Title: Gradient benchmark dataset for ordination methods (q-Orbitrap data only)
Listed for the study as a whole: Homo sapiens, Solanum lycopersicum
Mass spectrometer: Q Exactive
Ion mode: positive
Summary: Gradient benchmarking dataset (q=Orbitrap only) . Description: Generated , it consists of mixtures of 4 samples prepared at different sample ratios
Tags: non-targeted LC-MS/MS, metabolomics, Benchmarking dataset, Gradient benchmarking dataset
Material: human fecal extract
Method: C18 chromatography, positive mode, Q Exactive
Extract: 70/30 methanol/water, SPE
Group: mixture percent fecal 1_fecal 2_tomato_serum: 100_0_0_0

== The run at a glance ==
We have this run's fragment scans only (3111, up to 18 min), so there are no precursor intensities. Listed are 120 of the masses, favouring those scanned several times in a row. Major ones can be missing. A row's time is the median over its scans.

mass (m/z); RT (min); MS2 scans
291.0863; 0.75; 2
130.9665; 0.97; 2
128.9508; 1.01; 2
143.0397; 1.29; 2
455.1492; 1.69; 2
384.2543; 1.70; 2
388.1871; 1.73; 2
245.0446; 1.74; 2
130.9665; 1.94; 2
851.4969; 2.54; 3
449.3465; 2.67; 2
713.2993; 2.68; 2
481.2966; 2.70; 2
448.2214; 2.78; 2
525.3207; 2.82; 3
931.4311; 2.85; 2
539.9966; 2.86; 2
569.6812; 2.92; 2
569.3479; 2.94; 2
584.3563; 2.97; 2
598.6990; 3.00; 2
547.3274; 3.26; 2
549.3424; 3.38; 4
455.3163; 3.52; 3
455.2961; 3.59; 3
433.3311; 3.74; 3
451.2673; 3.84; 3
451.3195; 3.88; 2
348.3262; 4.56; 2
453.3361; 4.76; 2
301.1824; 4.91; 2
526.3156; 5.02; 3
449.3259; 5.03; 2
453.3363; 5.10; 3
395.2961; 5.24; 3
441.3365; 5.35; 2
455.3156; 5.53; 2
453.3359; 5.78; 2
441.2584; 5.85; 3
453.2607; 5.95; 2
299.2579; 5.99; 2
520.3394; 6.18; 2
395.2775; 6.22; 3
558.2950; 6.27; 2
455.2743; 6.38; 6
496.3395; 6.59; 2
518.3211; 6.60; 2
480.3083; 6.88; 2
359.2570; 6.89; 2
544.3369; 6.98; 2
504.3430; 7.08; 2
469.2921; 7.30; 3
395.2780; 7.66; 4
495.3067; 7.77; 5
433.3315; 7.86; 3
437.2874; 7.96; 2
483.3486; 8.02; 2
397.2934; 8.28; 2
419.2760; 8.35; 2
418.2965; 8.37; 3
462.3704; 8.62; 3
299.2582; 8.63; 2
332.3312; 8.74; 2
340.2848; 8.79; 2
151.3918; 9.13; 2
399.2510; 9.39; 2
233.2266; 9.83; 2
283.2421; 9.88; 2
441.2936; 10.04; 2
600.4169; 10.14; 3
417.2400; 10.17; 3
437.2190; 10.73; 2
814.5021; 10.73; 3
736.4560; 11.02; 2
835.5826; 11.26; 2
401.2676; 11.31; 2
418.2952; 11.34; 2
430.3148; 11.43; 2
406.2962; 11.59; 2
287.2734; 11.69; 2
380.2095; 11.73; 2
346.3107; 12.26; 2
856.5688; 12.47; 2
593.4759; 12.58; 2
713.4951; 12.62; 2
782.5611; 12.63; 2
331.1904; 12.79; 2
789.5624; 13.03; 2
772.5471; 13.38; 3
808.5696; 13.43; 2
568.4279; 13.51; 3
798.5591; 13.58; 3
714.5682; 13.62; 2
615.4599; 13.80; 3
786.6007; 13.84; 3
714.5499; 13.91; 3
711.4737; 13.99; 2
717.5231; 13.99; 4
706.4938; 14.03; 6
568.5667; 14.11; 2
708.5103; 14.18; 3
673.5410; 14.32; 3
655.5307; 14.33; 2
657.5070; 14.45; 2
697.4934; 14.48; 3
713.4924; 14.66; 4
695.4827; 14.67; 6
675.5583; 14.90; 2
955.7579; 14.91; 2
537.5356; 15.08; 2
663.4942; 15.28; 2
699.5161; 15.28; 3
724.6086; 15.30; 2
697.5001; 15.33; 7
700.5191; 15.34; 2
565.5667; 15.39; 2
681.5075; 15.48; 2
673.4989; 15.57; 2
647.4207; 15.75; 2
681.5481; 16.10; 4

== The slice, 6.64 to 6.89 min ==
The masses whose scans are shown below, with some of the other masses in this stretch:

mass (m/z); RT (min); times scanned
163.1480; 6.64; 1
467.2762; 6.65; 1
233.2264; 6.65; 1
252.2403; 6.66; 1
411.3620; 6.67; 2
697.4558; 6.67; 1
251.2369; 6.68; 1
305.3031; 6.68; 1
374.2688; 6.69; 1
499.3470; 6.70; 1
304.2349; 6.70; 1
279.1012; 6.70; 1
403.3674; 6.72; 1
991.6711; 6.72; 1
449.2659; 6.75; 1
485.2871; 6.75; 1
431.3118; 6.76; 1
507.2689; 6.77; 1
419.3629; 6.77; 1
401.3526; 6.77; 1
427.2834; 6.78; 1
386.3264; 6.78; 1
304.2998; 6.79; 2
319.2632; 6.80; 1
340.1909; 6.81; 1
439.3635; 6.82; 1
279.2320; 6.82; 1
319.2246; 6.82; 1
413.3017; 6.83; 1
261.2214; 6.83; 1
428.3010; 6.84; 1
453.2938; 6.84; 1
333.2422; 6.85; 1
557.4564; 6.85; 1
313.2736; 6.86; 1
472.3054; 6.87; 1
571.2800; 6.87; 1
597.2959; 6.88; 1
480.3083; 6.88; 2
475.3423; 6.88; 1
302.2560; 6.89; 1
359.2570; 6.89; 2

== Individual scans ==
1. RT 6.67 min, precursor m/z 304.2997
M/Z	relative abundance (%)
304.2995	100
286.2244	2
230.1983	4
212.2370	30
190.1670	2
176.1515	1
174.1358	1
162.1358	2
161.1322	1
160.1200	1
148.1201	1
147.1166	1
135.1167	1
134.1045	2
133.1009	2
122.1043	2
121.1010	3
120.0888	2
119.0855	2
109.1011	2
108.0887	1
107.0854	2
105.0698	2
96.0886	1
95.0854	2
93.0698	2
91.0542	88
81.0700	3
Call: Benzododecinium, CCCCCCCCCCCC[N+](C)(C)Cc1ccccc1 or a close isomer (C21H38N, [M]+). (p = 0.93). Class: Benzene and substituted derivatives.
Annotated peaks:
- 91.0542 C7H7+
- 212.2370 C14H30N+ (loss of C7H8)
- 304.2995 C21H38N+ precursor
Chance of each structure for C21H38N [M]+:
- Benzododecinium, CCCCCCCCCCCC[N+](C)(C)Cc1ccccc1 0.47
- not listed 0.53

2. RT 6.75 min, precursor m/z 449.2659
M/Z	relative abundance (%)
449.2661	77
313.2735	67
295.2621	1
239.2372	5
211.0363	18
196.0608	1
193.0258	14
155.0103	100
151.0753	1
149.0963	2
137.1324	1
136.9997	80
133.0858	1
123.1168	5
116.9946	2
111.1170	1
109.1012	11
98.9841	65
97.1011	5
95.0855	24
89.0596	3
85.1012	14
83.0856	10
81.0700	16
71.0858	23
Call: Best ion formula, uncertain: C27H38NaO4+. This ion alone may not settle the call. (p = 0.74).
Annotated peaks:
- 71.0858 C5H11+
- 81.0700 C6H9+
- 83.0856 C6H11+
- 85.1012 C6H13+
- 95.0855 C7H11+
- 97.1011 C7H13+
- 109.1012 C8H13+
- 193.0258 C11H6NaO2+
- 211.0363 C11H8NaO3+
- 239.2372 C16H31O+
- 449.2661 C27H38NaO4+ precursor

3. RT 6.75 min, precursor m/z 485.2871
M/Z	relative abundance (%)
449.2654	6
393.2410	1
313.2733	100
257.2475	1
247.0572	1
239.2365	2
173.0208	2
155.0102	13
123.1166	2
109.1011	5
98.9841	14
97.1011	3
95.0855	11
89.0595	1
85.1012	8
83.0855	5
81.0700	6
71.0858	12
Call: C22H45O9P, [M+H]+: LPG 16:0 or an isomer (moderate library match). Branching and the place of the chain on the backbone are not determined. (lysophosphatidylglycerol).
Annotated peaks:
- 109.1011 C8H13+
- 155.0102 C3H8O5P+
- 173.0208 C3H10O6P+
- 239.2365 C16H31O+
- 247.0572 C6H16O8P+
- 257.2475 C16H33O2+
- 313.2733 C19H37O3+ (loss of C3H9O6P)
- 393.2410 C19H38O6P+ (loss of C3H8O3)
- 449.2654 C22H42O7P+ (loss of 2 H2O)

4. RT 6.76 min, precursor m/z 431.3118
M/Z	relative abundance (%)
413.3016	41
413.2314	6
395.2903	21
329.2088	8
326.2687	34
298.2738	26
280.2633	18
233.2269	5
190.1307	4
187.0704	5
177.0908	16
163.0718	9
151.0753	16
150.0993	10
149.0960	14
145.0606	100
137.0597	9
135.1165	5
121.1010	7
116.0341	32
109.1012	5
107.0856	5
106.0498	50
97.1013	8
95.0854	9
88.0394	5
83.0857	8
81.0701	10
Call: Ion C22H43N2O6+, likely [M+H]+ of C22H42N2O6; structure open. (p = 0.96). Class: Carboxylic acids and derivatives.
Annotated peaks:
- 81.0701 C6H9+
- 83.0857 C6H11+
- 88.0394 C3H6NO2+
- 95.0854 C7H11+
- 97.1013 C7H13+
- 106.0498 C3H8NO3+
- 107.0856 C8H11+
- 109.1012 C8H13+
- 116.0341 C4H6NO3+
- 137.0597 C8H9O2+
- 145.0606 C5H9N2O3+
- 149.0960 C10H13O+
- 151.0753 C9H11O2+
- 163.0718 C5H11N2O4+
- 177.0908 C11H13O2+
- 187.0704 C7H11N2O4+
- 233.2269 C17H29+ (loss of C5H14N2O6)
- 280.2633 C18H34NO+ (loss of C4H9NO5)
- 298.2738 C18H36NO2+ (loss of C4H7NO4)
- 326.2687 C19H36NO3+ (loss of C3H7NO3)
- 395.2903 C22H39N2O4+ (loss of 2 H2O)
- 413.3016 C22H41N2O5+ (loss of H2O)

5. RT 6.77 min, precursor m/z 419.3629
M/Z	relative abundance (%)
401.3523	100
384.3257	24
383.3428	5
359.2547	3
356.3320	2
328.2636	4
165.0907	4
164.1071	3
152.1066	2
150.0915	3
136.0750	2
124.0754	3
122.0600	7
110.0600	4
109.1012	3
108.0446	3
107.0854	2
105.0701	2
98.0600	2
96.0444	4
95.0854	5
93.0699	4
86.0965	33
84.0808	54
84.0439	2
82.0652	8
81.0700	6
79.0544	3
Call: Composition C26H47N2O2+; not identified further. (p = 0.99).
Annotated peaks:
- 81.0700 C6H9+
- 82.0652 C5H8N+
- 84.0808 C5H10N+
- 86.0965 C5H12N+
- 95.0854 C7H11+
- 110.0600 C6H8NO+
- 122.0600 C7H8NO+
- 383.3428 C26H43N2+ (loss of 2 H2O)
- 384.3257 C26H42NO+ (loss of H2O + NH3)
- 401.3523 C26H45N2O+ (loss of H2O)

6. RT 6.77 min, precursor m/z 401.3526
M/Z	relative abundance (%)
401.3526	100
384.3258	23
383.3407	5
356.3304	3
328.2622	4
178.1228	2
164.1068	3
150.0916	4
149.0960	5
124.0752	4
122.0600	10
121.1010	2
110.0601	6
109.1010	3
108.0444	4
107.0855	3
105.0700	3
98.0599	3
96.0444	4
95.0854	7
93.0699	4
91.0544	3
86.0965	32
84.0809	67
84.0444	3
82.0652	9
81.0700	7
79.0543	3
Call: Best ion formula, uncertain: C26H45N2O+. (p = 0.72).
Annotated peaks:
- 79.0543 C6H7+
- 81.0700 C6H9+
- 82.0652 C5H8N+
- 84.0809 C5H10N+
- 86.0965 C5H12N+
- 91.0544 C7H7+
- 93.0699 C7H9+
- 95.0854 C7H11+
- 96.0444 C5H6NO+
- 98.0599 C5H8NO+
- 105.0700 C8H9+
- 108.0444 C6H6NO+
- 109.1010 C8H13+
- 110.0601 C6H8NO+
- 122.0600 C7H8NO+
- 124.0752 C7H10NO+
- 149.0960 C10H13O+
- 150.0916 C9H12NO+
- 164.1068 C10H14NO+
- 328.2622 C22H34NO+ (loss of C4H11N)
- 383.3407 C26H43N2+ (loss of H2O)
- 384.3258 C26H42NO+ (loss of NH3)
- 401.3526 C26H45N2O+ precursor

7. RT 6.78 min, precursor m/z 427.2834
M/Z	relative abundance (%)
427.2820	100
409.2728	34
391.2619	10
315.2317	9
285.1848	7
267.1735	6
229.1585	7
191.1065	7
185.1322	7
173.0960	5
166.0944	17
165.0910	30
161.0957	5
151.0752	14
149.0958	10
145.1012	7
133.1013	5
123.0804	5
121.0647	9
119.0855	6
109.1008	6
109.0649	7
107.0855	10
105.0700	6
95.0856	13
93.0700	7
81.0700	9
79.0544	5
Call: Best ion formula, uncertain: C27H39O4+. (p = 0.76).
Annotated peaks:
- 79.0544 C6H7+
- 81.0700 C6H9+
- 93.0700 C7H9+
- 95.0856 C7H11+
- 105.0700 C8H9+
- 107.0855 C8H11+
- 109.0649 C7H9O+
- 109.1008 C8H13+
- 119.0855 C9H11+
- 121.0647 C8H9O+
- 123.0804 C8H11O+
- 145.1012 C11H13+
- 149.0958 C10H13O+
- 151.0752 C9H11O2+
- 161.0957 C11H13O+
- 165.0910 C10H13O2+
- 173.0960 C12H13O+
- 185.1322 C14H17+
- 191.1065 C12H15O2+
- 229.1585 C16H21O+ (loss of C11H18O3)
- 267.1735 C19H23O+ (loss of C8H16O3)
- 285.1848 C19H25O2+ (loss of C8H14O2)
- 315.2317 C21H31O2+ (loss of C6H8O2)
- 391.2619 C27H35O2+ (loss of 2 H2O)
- 409.2728 C27H37O3+ (loss of H2O)
- 427.2820 C27H39O4+ precursor

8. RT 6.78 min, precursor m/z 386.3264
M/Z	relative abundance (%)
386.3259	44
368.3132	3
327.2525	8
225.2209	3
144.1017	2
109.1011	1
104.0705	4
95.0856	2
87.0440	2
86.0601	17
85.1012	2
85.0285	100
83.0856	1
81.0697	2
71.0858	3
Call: [M+H]+ of CAR 15:0, C22H43NO4 (rule-based lipid annotation). Branching and the place of the chain on the backbone are not determined.
Annotated peaks:
- 85.0285 C4H5O2+
- 86.0601 C4H8NO+
- 327.2525 C19H35O4+ (loss of C3H9N)
- 386.3259 C22H44NO4+ precursor

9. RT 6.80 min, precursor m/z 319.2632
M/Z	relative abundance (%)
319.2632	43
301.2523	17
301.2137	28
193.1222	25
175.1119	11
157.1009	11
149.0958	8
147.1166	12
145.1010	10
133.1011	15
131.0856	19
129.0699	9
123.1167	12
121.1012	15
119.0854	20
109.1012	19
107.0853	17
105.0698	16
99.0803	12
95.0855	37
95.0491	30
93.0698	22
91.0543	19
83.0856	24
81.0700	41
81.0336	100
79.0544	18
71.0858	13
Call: Composition C21H35O2+; not identified further. (p = 0.99).
Annotated peaks:
- 71.0858 C5H11+
- 79.0544 C6H7+
- 81.0336 C5H5O+
- 81.0700 C6H9+
- 83.0856 C6H11+
- 91.0543 C7H7+
- 93.0698 C7H9+
- 95.0491 C6H7O+
- 95.0855 C7H11+
- 99.0803 C6H11O+
- 105.0698 C8H9+
- 107.0853 C8H11+
- 109.1012 C8H13+
- 119.0854 C9H11+
- 129.0699 C10H9+
- 131.0856 C10H11+ (loss of C11H24O2)
- 145.1010 C11H13+ (loss of C10H22O2)
- 147.1166 C11H15+ (loss of C10H20O2)
- 149.0958 C10H13O+ (loss of C11H22O)
- 157.1009 C12H13+
- 175.1119 C12H15O+ (loss of C9H20O)
- 193.1222 C12H17O2+ (loss of C9H18)
- 301.2523 C21H33O+ (loss of H2O)
- 319.2632 C21H35O2+ precursor

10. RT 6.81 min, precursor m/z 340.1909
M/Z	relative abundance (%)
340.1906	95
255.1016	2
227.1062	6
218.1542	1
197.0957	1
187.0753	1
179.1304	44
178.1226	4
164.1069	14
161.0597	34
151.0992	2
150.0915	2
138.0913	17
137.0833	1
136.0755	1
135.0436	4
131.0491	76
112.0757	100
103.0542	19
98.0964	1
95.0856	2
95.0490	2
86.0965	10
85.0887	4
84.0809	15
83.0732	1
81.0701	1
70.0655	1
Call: Composition C21H26NO3+; not identified further. (p = 0.99). Class: Benzodioxoles.
Annotated peaks:
- 84.0809 C5H10N+
- 86.0965 C5H12N+
- 103.0542 C8H7+
- 112.0757 C6H10NO+
- 131.0491 C9H7O+
- 138.0913 C8H12NO+
- 161.0597 C10H9O2+ (loss of C11H17NO)
- 164.1069 C10H14NO+ (loss of C11H12O2)
- 178.1226 C11H16NO+ (loss of C10H10O2)
- 179.1304 C11H17NO+•
- 227.1062 C15H15O2+ (loss of C6H11NO)
- 340.1906 C21H26NO3+ precursor

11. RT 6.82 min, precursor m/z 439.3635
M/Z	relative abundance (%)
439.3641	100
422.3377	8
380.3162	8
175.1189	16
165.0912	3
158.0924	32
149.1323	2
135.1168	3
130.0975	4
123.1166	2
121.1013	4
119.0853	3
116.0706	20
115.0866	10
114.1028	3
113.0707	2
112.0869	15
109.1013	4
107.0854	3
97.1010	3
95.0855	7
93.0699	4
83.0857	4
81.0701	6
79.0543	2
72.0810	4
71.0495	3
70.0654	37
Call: Likely the lipid FA 18:1 amide of arginine (C24H46N4O3, [M+H]+). (p = 0.88).
Annotated peaks:
- 70.0654 C4H8N+
- 71.0495 C4H7O+
- 72.0810 C4H10N+
- 79.0543 C6H7+
- 81.0701 C6H9+
- 83.0857 C6H11+
- 93.0699 C7H9+
- 95.0855 C7H11+
- 97.1010 C7H13+
- 107.0854 C8H11+
- 109.1013 C8H13+
- 112.0869 C5H10N3+
- 113.0707 C5H9N2O+
- 114.1028 C5H12N3+
- 115.0866 C5H11N2O+
- 116.0706 C5H10NO2+
- 119.0853 C9H11+
- 130.0975 C5H12N3O+
- 149.1323 C11H17+
- 158.0924 C6H12N3O2+
- 165.0912 C10H13O2+
- 175.1189 C6H15N4O2+
- 380.3162 C23H42NO3+ (loss of CH5N3)
- 422.3377 C24H44N3O3+ (loss of NH3)
- 439.3641 C24H47N4O3+ precursor

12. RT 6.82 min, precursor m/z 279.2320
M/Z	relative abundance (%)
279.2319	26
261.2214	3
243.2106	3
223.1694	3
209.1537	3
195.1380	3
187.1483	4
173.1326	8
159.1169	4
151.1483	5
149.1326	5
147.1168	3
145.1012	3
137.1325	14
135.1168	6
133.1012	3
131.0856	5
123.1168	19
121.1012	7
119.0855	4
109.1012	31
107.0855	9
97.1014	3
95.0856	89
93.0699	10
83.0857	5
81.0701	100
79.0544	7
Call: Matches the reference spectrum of FA 18:3: C18H30O2, ion [M+H]+. Compound class: fatty acid.
Annotated peaks:
- 79.0544 C6H7+
- 81.0701 C6H9+ (loss of C12H22O2)
- 83.0857 C6H11+ (loss of C12H20O2)
- 93.0699 C7H9+ (loss of C11H22O2)
- 95.0856 C7H11+ (loss of C11H20O2)
- 97.1014 C7H13+ (loss of C11H18O2)
- 107.0855 C8H11+ (loss of C10H20O2)
- 109.1012 C8H13+ (loss of C10H18O2)
- 119.0855 C9H11+ (loss of C9H20O2)
- 131.0856 C10H11+
- 137.1325 C10H17+ (loss of C8H14O2)
- 145.1012 C11H13+
- 147.1168 C11H15+ (loss of C7H16O2)
- 149.1326 C11H17+ (loss of C7H14O2)
- 151.1483 C11H19+ (loss of C7H12O2)
- 195.1380 C12H19O2+ (loss of C6H12)
- 209.1537 C13H21O2+ (loss of C5H10)
- 223.1694 C14H23O2+ (loss of C4H8)
- 243.2106 C18H27+ (loss of 2 H2O)
- 261.2214 C18H29O+ (loss of H2O)
- 279.2319 C18H31O2+ precursor

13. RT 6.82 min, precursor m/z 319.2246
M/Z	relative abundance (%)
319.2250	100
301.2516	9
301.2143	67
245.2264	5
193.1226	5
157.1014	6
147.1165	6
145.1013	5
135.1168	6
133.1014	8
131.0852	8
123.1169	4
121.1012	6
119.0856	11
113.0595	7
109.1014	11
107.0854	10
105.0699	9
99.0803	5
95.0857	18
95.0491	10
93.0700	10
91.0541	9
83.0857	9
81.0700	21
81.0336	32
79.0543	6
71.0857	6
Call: Best ion formula, uncertain: C18H32NaO3+. (p = 0.66).
Annotated peaks:
- 71.0857 C5H11+
- 79.0543 C6H7+
- 81.0336 C5H5O+
- 81.0700 C6H9+
- 83.0857 C6H11+
- 91.0541 C7H7+
- 93.0700 C7H9+
- 95.0491 C6H7O+
- 95.0857 C7H11+
- 99.0803 C6H11O+
- 105.0699 C8H9+
- 107.0854 C8H11+
- 109.1014 C8H13+
- 113.0595 C6H9O2+
- 119.0856 C9H11+
- 131.0852 C10H11+
- 145.1013 C11H13+
- 147.1165 C11H15+
- 157.1014 C12H13+
- 193.1226 C12H17O2+
- 245.2264 C18H29+
- 301.2143 C18H30NaO2+ (loss of H2O)
- 319.2250 C18H32NaO3+ precursor

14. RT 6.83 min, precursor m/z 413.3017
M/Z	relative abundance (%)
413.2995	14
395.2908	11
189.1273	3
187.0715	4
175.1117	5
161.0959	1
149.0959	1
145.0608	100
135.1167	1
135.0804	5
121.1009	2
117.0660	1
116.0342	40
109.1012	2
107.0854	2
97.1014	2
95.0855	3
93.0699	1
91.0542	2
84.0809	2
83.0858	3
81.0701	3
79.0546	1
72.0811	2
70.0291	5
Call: Composition C22H41N2O5+; not identified further. (p = 0.99). Class: Carboxylic acids and derivatives.
Annotated peaks:
- 70.0291 C3H4NO+
- 116.0342 C4H6NO3+
- 135.0804 C9H11O+
- 145.0608 C5H9N2O3+
- 175.1117 C12H15O+
- 187.0715 C7H11N2O4+
- 395.2908 C22H39N2O4+ (loss of H2O)
- 413.2995 C22H41N2O5+ precursor

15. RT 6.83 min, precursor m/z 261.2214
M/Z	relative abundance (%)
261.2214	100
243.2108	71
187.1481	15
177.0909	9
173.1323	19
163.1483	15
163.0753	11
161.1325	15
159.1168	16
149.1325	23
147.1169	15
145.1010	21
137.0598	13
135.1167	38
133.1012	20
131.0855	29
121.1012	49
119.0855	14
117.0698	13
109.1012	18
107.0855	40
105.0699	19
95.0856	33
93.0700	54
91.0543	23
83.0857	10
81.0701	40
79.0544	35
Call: A weak lead: FA 18:3, C18H30O2, [M+H-H2O]+. (p = 0.54).
Annotated peaks:
- 79.0544 C6H7+ (loss of C12H22O)
- 81.0701 C6H9+ (loss of C12H20O)
- 83.0857 C6H11+ (loss of C12H18O)
- 91.0543 C7H7+ (loss of C11H22O)
- 93.0700 C7H9+ (loss of C11H20O)
- 95.0856 C7H11+ (loss of C11H18O)
- 105.0699 C8H9+ (loss of C10H20O)
- 107.0855 C8H11+ (loss of C10H18O)
- 109.1012 C8H13+ (loss of C10H16O)
- 117.0698 C9H9+ (loss of C9H20O)
- 119.0855 C9H11+ (loss of C9H18O)
- 131.0855 C10H11+ (loss of C8H18O)
- 145.1010 C11H13+ (loss of C7H16O)
- 147.1169 C11H15+ (loss of C7H14O)
- 149.1325 C11H17+ (loss of C7H12O)
- 159.1168 C12H15+ (loss of C6H14O)
- 161.1325 C12H17+ (loss of C6H12O)
- 163.1483 C12H19+ (loss of C6H10O)
- 173.1323 C13H17+ (loss of C5H12O)
- 187.1481 C14H19+ (loss of C4H10O)
- 243.2108 C18H27+ (loss of H2O)
- 261.2214 C18H29O+ precursor

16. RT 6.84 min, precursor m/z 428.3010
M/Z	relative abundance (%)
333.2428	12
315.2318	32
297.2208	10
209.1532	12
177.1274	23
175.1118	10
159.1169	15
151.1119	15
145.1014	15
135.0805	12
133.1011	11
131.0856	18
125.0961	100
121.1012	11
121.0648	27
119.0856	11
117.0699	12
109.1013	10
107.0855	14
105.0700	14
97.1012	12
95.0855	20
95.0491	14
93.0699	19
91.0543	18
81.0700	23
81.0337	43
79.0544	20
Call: Best ion formula, uncertain: C23H42NO6+. (p = 0.74).
Annotated peaks:
- 79.0544 C6H7+
- 81.0337 C5H5O+
- 81.0700 C6H9+
- 91.0543 C7H7+
- 93.0699 C7H9+
- 95.0491 C6H7O+
- 95.0855 C7H11+
- 97.1012 C7H13+
- 105.0700 C8H9+
- 107.0855 C8H11+
- 109.1013 C8H13+
- 117.0699 C9H9+
- 119.0856 C9H11+
- 121.0648 C8H9O+
- 125.0961 C8H13O+
- 131.0856 C10H11+
- 135.0805 C9H11O+
- 145.1014 C11H13+
- 151.1119 C10H15O+
- 159.1169 C12H15+
- 175.1118 C12H15O+
- 177.1274 C12H17O+
- 209.1532 C13H21O2+
- 297.2208 C21H29O+
- 315.2318 C21H31O2+
- 333.2428 C21H33O3+

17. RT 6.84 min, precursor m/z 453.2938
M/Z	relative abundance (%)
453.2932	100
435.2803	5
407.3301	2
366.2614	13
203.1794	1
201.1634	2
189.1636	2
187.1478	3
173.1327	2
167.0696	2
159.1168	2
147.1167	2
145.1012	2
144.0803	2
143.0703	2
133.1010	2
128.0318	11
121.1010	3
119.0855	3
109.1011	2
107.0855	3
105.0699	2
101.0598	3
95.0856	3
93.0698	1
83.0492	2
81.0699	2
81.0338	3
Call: Ion C22H42N2NaO6+, likely [M+Na]+ of C22H42N2O6; structure open. (p = 0.84). Class: Carboxylic acids and derivatives. This scan alone may not settle the call.
Annotated peaks:
- 81.0338 C5H5O+
- 81.0699 C6H9+
- 83.0492 C5H7O+
- 93.0698 C7H9+
- 95.0856 C7H11+
- 101.0598 C5H9O2+
- 105.0699 C8H9+
- 107.0855 C8H11+
- 109.1011 C8H13+
- 119.0855 C9H11+
- 128.0318 C3H7NNaO3+
- 143.0703 C7H11O3+
- 144.0803 C10H10N+
- 145.1012 C11H13+
- 147.1167 C11H15+
- 159.1168 C12H15+
- 167.0696 C9H11O3+
- 173.1327 C13H17+
- 187.1478 C14H19+
- 189.1636 C14H21+
- 201.1634 C15H21+
- 203.1794 C15H23+
- 366.2614 C19H37NNaO4+ (loss of C3H5NO2)
- 453.2932 C22H42N2NaO6+ precursor

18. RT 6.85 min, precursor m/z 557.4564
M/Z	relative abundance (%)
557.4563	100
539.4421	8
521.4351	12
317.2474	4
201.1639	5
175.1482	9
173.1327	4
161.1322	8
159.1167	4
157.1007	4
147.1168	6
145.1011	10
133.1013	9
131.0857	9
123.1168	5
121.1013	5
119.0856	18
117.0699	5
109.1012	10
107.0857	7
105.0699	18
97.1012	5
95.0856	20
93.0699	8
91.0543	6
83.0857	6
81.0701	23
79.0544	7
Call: Best ion formula, uncertain: C36H61O4+. (p = 0.70).
Annotated peaks:
- 79.0544 C6H7+
- 81.0701 C6H9+
- 83.0857 C6H11+
- 91.0543 C7H7+
- 93.0699 C7H9+
- 95.0856 C7H11+
- 97.1012 C7H13+
- 105.0699 C8H9+
- 107.0857 C8H11+
- 109.1012 C8H13+
- 117.0699 C9H9+
- 119.0856 C9H11+
- 131.0857 C10H11+
- 145.1011 C11H13+
- 147.1168 C11H15+
- 157.1007 C12H13+
- 159.1167 C12H15+
- 161.1322 C12H17+
- 173.1327 C13H17+
- 175.1482 C13H19+
- 201.1639 C15H21+
- 317.2474 C21H33O2+
- 521.4351 C36H57O2+ (loss of 2 H2O)
- 557.4563 C36H61O4+ precursor

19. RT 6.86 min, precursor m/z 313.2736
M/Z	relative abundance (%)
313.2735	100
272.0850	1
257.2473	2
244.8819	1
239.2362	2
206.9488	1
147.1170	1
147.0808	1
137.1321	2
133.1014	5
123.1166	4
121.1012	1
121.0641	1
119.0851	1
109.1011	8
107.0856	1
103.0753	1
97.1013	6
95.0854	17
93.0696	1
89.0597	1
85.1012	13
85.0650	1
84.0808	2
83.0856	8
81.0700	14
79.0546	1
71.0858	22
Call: Low-mass fragments fit 137.1321 C10H17+, 109.1011 C8H13+, 107.0856 C8H11+, 103.0753 C5H11O2+, 97.1013 C7H13+, 95.0854 C7H11+, 93.0696 C7H9+, 89.0597 C4H9O2+, 85.1012 C6H13+, 85.0650 C5H9O+, 84.0808 C5H10N+, 83.0856 C6H11+, 81.0700 C6H9+, 79.0546 C6H7+, 71.0858 C5H11+.

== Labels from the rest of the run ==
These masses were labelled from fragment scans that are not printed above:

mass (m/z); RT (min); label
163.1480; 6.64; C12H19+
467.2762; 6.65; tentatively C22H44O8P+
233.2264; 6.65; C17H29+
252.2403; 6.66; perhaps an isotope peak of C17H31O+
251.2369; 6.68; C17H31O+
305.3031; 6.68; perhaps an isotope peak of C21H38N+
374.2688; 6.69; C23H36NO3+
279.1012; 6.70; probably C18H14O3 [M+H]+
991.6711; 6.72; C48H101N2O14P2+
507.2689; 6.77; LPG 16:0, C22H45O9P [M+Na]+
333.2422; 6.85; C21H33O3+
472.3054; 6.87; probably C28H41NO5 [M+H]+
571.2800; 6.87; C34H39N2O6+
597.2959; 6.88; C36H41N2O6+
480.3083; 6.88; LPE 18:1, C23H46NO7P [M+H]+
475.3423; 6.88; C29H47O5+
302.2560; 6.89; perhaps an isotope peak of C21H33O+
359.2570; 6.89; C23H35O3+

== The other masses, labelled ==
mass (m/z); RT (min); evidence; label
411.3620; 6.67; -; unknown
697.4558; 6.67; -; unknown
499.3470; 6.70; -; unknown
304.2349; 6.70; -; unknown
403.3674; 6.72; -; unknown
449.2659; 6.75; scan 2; tentatively C27H38NaO4+
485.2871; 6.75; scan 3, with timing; probably [M+H]+ of the molecule that gives 507.2689 (LPG 16:0)
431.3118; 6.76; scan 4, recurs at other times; probably C22H42N2O6 [M+H]+ (perhaps background, or a peak's tail)
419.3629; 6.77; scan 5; C26H47N2O2+
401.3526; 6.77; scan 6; tentatively C26H45N2O+
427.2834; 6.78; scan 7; tentatively C27H39O4+
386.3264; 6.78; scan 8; CAR 15:0, C22H43NO4 [M+H]+
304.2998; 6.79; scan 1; Benzododecinium or an isomer, C21H38N [M]+, usually a lab contaminant
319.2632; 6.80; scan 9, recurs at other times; C21H35O2+ (perhaps background, or a peak's tail)
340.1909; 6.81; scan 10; C21H26NO3+
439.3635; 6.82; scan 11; likely FA 18:1 amide of arginine, C24H46N4O3 [M+H]+
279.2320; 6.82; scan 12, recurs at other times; putatively FA 18:3, C18H30O2 [M+H]+ (perhaps background, or a peak's tail)
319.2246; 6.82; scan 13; tentatively C18H32NaO3+
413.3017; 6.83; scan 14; C22H41N2O5+
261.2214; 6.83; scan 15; tentatively FA 18:3, C18H30O2 [M+H-H2O]+
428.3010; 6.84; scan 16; tentatively C23H42NO6+
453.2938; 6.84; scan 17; probably C22H42N2O6 [M+Na]+
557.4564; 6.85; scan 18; tentatively C36H61O4+
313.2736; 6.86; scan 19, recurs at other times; unknown (perhaps background, or a peak's tail)

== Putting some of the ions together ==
- At 6.77 min, 2 masses probably come from one molecule, LPG 16:0 (C22H45O9P): 507.2689 [M+Na]+ and 485.2871 [M+H]+.